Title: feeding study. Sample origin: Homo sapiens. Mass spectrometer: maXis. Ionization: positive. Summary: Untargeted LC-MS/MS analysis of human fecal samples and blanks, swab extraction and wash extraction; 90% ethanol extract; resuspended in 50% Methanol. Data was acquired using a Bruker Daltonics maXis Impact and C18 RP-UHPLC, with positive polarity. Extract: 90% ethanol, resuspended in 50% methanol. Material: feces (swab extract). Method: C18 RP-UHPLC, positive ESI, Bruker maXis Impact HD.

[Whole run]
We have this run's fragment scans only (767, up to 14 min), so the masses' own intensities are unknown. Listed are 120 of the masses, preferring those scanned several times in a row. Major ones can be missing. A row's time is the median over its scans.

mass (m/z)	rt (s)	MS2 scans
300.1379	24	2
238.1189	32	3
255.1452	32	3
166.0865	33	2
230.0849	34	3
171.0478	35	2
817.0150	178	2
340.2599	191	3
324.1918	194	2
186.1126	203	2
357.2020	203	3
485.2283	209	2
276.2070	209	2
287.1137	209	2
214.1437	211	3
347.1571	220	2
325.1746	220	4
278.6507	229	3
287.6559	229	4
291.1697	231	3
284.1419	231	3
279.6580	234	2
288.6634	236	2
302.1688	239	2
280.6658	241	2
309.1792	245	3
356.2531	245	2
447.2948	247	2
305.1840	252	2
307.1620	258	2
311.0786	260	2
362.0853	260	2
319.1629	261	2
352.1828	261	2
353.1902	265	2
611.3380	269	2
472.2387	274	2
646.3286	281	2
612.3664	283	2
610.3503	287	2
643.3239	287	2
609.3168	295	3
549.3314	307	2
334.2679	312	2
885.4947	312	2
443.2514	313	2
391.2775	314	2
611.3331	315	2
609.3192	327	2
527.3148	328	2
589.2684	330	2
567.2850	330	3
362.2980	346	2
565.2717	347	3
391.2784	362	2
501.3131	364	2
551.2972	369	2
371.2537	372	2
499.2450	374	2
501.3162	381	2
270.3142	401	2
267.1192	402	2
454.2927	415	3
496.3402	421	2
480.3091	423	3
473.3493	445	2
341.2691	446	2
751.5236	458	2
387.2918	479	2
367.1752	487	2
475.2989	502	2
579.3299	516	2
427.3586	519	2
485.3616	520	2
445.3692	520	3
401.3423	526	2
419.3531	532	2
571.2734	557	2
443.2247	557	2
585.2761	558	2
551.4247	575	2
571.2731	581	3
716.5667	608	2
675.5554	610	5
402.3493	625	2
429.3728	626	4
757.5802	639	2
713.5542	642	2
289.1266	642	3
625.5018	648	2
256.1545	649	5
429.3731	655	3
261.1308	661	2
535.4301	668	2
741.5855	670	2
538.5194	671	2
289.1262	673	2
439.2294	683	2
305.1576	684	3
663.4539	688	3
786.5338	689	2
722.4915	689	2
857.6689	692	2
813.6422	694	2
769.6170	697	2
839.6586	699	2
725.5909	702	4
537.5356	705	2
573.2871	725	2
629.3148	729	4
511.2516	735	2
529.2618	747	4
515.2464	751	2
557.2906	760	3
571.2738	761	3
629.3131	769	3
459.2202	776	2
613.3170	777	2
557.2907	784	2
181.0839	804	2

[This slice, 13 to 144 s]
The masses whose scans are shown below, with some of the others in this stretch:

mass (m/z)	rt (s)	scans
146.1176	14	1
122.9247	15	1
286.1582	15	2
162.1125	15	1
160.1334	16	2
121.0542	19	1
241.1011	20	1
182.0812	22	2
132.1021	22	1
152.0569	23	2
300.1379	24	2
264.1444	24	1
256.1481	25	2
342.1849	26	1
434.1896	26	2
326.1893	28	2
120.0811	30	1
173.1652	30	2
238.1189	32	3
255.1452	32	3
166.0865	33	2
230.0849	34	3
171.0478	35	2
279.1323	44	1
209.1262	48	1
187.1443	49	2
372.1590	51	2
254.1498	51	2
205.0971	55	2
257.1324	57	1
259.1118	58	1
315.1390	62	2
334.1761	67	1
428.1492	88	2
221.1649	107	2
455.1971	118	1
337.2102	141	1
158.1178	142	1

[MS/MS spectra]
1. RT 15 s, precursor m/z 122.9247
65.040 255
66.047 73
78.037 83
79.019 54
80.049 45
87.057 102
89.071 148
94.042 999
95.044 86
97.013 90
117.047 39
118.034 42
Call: Formula: undetermined. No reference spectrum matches.

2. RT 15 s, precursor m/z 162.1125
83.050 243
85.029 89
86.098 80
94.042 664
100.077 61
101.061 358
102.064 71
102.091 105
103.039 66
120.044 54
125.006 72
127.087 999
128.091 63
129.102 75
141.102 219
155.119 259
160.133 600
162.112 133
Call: Losses from the precursor: C2H4O2 to 102.091. Assigned ions: 103.039 C4H7O3+, 102.091 C5H12NO+, 101.061 C5H9O2+, 86.098 C5H12N+, 85.029 C4H5O2+, 83.050 C5H7O+. Ion formula probably C7H16NO3+. Some main peaks are unassigned, so the spectrum may be mixed.

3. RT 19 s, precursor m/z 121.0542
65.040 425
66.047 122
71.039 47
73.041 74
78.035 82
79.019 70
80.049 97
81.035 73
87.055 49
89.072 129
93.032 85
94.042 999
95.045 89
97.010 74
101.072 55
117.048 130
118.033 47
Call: Fragments with one fitting formula: 79.019 C5H3O+, 65.040 C5H5+. Formula: undetermined. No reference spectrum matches.

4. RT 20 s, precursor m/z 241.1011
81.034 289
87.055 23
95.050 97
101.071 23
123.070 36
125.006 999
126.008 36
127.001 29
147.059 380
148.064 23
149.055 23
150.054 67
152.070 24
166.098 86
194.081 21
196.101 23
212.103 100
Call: Formula candidates: C11H17N2O2S+, score 0.59. If right, neutral C11H16N2O2S, [M+H]+. Under C11H17N2O2S+: fragments: 150.054 C8H8NO2+, 147.059 C5H11N2OS+, 125.006 C6H5OS+, 95.050 C6H7O+, 81.034 C5H5O+. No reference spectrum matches.

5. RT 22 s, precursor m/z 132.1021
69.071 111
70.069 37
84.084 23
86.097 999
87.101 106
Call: Losses from the precursor: CH2O2 to 86.097. Assigned product ions: 86.097 C5H12N+, 69.071 C5H9+. Tentatively Leucine, CC(C)CC(N)C(=O)O or a related isomer (C6H13NO2, [M+H]+). Estimated probability 0.56. Likely class: Carboxylic acids and derivatives.

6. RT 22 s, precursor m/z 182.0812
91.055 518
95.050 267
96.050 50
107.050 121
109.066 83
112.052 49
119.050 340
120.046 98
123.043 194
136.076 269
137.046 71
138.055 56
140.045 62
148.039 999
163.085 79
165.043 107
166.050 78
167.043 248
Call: Losses from the precursor: CH2O2 to 136.076, C2H5NO2 to 107.050. Fragments: 148.039 C8H6NO2+, 91.055 C7H7+. [M+H]+ of C9H11NO3, probably Tyrosine, NC(Cc1ccc(O)cc1)C(=O)O. Estimated probability 0.71. Likely class: Carboxylic acids and derivatives.
Possible structures for C9H11NO3 [M+H]+ (probability):
  71% Tyrosine, NC(Cc1ccc(O)cc1)C(=O)O
  29% none of these

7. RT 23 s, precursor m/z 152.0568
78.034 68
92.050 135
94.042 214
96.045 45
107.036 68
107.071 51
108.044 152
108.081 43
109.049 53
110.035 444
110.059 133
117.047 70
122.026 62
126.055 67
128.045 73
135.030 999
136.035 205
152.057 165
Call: Assigned product ions: 135.030 C5H3N4O+, 110.035 C4H4N3O+, 107.036 C4H3N4+. Composition C5H6N5O+; not identified further. Estimated probability 1.00. Likely class: Imidazopyrimidines.

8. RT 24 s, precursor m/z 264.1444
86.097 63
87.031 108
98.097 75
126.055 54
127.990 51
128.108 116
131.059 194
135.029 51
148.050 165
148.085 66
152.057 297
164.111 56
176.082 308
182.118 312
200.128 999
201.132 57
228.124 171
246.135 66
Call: Fragment formulas: 200.128 C10H18NO3+, 182.118 C10H16NO2+, 152.057 C4H10NO5+. Ion C11H22NO6+, likely [M+H]+ of C11H21NO6; structure open. Estimated probability 0.91. Likely class: Carboxylic acids and derivatives.
Possible structures for C11H21NO6 [M+H]+ (probability):
  19% CC(C)CC(NCC(=O)C(O)C(O)CO)C(=O)O
  16% CC(C)CC(NCC1(O)OCC(O)C1O)C(=O)O (in silico)
  65% none of these

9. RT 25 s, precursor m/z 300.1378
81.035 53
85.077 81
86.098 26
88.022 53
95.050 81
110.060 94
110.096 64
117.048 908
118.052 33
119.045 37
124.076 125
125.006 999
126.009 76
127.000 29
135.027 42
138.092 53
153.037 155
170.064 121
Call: Fragments with one fitting formula: 85.077 C4H9N2+. Formula candidates: C13H22N3O3S+, score 0.31. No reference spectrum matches.

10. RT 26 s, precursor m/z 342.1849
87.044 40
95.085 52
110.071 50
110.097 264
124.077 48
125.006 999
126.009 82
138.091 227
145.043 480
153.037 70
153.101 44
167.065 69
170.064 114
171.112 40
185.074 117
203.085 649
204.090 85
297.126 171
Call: Losses from the precursor: C2H7N to 297.126. Assigned ions: 203.085 C8H15N2O2S+, 145.043 C5H9N2OS+, 125.006 C6H5OS+. Ion formula probably C16H28N3O3S+. Estimated probability 0.69.

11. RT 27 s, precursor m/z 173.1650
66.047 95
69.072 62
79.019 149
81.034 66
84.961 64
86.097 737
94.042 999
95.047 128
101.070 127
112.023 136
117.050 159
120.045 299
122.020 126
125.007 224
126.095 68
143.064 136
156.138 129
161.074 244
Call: Losses from the precursor: NH3 to 156.138. Assigned product ions: 156.138 C9H18NO+, 86.097 C5H12N+. Ion C9H21N2O+, likely [M+H]+ of C9H20N2O; structure open.

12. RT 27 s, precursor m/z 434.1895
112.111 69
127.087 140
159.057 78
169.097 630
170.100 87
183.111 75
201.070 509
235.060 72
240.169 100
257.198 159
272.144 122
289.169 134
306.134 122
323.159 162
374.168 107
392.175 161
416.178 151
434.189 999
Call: Losses from the precursor: H2O to 416.178, C2H4O2 to 374.168. Ion C17H32N5O4S2+, likely [M+H]+ of C17H31N5O4S2; structure open. A better scan would help confirm this. Estimated probability 0.81.

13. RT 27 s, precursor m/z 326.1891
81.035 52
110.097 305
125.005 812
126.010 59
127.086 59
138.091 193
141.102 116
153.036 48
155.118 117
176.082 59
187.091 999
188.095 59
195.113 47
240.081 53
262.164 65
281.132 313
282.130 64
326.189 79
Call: Losses from the precursor: C2H7N to 281.132. Peaks explained: 187.091 C8H15N2OS+, 125.005 C6H5OS+. Ion C16H28N3O2S+, likely [M+H]+ of C16H27N3O2S; structure open. Estimated probability 0.71.

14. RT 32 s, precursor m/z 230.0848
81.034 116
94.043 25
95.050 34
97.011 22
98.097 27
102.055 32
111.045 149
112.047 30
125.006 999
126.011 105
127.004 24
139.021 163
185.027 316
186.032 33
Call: Composition C10H16NO3S+; not identified further. Estimated probability 0.91.

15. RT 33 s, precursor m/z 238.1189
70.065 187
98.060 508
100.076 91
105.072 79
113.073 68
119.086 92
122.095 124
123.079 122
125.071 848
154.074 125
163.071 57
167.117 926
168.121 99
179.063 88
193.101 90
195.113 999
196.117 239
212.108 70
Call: Losses from the precursor: HNCO to 195.113. Peaks explained: 195.113 C10H15N2O2+, 167.117 C9H15N2O+, 125.071 C6H9N2O+, 98.060 C5H8NO+. Ion formula probably C11H16N3O3+. Estimated probability 0.68.

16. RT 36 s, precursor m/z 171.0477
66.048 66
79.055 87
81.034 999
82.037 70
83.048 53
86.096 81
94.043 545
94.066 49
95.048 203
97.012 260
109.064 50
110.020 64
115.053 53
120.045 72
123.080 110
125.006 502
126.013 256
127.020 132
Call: Losses from the precursor: C2H6O to 125.006. Assigned ions: 127.020 C6H7OS+, 125.006 C6H5OS+, 97.012 C5H5S+, 81.034 C5H5O+. Ion C8H11O2S+, likely [M+H]+ of C8H10O2S; structure open. Estimated probability 0.75.

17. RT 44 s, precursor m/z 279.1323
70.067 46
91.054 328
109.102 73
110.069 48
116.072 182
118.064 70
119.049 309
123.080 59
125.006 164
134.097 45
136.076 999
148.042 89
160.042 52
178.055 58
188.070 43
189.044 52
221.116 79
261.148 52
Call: Tentatively tyrosyl-proline, NC(Cc1ccc(O)cc1)C(=O)N1CCCC1C(=O)O or a related isomer (C14H18N2O4, [M+H]+). Estimated probability 0.58. Likely class: Carboxylic acids and derivatives.

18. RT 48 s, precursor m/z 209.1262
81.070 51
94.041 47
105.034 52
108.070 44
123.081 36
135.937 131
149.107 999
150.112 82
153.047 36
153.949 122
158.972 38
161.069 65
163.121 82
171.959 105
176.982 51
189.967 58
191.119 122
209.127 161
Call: Composition C11H17N2O2+; not identified further. A better scan would help confirm this. Estimated probability 0.95.

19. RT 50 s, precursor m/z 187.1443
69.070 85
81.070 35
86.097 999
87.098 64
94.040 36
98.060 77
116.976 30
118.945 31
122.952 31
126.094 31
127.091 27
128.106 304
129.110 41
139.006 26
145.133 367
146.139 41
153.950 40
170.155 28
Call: Neutral losses: C2H2O (ketene) to 145.133. Tentative: N-(5-acetamidopentyl)acetamide (C9H18N2O2, [M+H]+), CC(=O)NCCCCCNC(C)=O, or a close isomer. Belongs to Organic acids and derivatives / Carboxylic acids and derivatives.

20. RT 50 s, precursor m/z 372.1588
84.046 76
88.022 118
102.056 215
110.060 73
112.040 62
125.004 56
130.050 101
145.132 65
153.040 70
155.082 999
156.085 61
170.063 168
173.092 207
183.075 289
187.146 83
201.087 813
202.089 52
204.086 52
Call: Fragments with one fitting formula: 102.056 C4H8NO2+, 84.046 C4H6NO+. Formula candidates: C16H26N3O5S+, score 0.13. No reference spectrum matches.

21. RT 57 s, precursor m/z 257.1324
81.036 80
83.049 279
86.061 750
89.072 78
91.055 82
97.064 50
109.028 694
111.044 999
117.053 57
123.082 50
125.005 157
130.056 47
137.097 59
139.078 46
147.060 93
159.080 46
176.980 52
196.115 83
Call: Fragments with one fitting formula: 117.053 C5H9O3+, 89.072 C3H9N2O+, 86.061 C4H8NO+. Formula candidates: C12H21N2O2S+, score 0.42. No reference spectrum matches.

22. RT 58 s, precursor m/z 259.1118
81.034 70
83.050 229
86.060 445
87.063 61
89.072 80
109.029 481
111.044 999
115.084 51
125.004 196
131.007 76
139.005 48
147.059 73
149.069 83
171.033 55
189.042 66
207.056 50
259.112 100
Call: Peaks explained: 111.044 C6H7O2+, 109.029 C6H5O2+, 86.060 C4H8NO+. Ion formula probably C11H19N2O3S+. Estimated probability 0.60.

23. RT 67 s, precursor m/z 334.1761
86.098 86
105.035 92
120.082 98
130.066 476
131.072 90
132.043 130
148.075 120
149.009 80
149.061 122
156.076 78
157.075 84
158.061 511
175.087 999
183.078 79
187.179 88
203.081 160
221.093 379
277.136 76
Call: Assigned ions: 221.093 C11H13N2O3+, 175.087 C10H11N2O+, 158.061 C10H8NO+, 130.066 C9H8N+. Ion C17H24N3O4+, likely [M+H]+ of C17H23N3O4; structure open. Estimated probability 0.78. Likely class: Carboxylic acids and derivatives.
Possible structures for C17H23N3O4 [M+H]+ (probability):
  11% CC(C)CC(NC(=O)C(N)CC1C(=O)Nc2ccccc21)C(=O)O
  4% CC(C)CC(N)C(=O)NC(CC1C(=O)Nc2ccccc21)C(=O)O (in silico)
  85% none of these

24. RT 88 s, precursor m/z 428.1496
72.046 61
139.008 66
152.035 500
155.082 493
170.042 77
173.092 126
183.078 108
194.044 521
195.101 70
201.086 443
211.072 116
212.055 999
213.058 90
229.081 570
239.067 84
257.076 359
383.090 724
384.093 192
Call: Losses from the precursor: C2H7N to 383.090. Fragments with one fitting formula: 72.046 C3H6NO+. Formula candidates: C18H26N3O7S+, score 0.11. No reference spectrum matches.

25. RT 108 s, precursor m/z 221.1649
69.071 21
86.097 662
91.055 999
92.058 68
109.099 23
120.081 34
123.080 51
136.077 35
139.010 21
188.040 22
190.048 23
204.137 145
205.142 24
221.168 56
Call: Assigned ions: 204.137 C13H18NO+, 91.055 C7H7+, 86.097 C5H12N+. Ion C13H21N2O+, likely [M+H]+ of C13H20N2O; structure open. Estimated probability 0.99. Likely class: Benzene and substituted derivatives.
Possible structures for C13H20N2O [M+H]+ (probability):
  22% N-(5-aminopentyl)-2-phenylacetamide, NCCCCCNC(=O)Cc1ccccc1 (in silico)
  78% none of these

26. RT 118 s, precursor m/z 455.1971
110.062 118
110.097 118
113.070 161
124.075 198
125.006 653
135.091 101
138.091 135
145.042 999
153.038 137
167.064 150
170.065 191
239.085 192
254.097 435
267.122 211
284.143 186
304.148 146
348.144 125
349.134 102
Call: Peaks explained: 254.097 C11H16N3O2S+, 145.042 C5H9N2OS+, 125.006 C6H5OS+. Ion formula probably C20H31N4O6S+. Estimated probability 0.68.

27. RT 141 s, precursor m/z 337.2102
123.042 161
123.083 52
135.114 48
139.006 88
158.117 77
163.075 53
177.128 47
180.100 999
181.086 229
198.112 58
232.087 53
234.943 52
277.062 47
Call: Ion formula probably C16H30N2NaO4+. This ion alone may not settle the call. Estimated probability 0.82.

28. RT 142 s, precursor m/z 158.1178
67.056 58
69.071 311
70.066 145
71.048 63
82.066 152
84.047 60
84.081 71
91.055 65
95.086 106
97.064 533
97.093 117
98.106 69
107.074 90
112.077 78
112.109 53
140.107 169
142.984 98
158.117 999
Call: Ion C8H16NO2+, likely [M+H]+ of C8H15NO2; structure open. Estimated probability 0.94.

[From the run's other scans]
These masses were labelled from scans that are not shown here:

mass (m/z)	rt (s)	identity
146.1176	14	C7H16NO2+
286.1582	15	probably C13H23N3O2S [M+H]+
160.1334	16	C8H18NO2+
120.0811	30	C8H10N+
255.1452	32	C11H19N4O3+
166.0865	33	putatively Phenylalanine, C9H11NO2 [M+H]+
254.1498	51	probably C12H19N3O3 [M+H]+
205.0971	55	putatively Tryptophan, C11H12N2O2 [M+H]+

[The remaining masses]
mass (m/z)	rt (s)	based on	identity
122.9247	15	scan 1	not assigned
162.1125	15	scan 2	tentatively C7H16NO3+ (the spectrum may be mixed)
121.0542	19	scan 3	not assigned
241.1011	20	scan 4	not assigned
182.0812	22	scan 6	likely Tyrosine, C9H11NO3 [M+H]+
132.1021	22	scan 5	tentatively Leucine or an isomer, C6H13NO2 [M+H]+
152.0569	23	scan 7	C5H6N5O+
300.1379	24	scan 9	not assigned
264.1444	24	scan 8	probably C11H21NO6 [M+H]+
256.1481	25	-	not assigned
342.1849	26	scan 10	tentatively C16H28N3O3S+
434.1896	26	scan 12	probably C17H31N5O4S2 [M+H]+
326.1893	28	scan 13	probably C16H27N3O2S [M+H]+
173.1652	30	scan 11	probably C9H20N2O [M+H]+
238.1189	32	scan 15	tentatively C11H16N3O3+
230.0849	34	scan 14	C10H16NO3S+
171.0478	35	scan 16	probably C8H10O2S [M+H]+
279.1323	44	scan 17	tentatively tyrosyl-proline or an isomer, C14H18N2O4 [M+H]+
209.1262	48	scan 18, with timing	probably C11H17N2O2+, though it may just be [M+Na]+ of the molecule that gives 187.1443 (tentatively N-(5-acetamidopentyl)acetamide or an isomer)
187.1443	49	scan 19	tentatively N-(5-acetamidopentyl)acetamide or an isomer, C9H18N2O2 [M+H]+
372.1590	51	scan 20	not assigned
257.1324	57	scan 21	not assigned
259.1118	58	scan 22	tentatively C11H19N2O3S+
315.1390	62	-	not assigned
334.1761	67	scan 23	probably C17H23N3O4 [M+H]+
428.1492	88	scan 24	not assigned
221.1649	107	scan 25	probably C13H20N2O [M+H]+
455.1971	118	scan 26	tentatively C20H31N4O6S+
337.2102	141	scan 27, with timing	probably [2M+Na]+ of the molecule that gives 158.1178 (C8H15NO2)
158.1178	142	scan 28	probably C8H15NO2 [M+H]+

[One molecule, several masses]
- At 142 s, 2 masses probably come from one molecule, C8H15NO2: 158.1178 [M+H]+ and 337.2102 [2M+Na]+.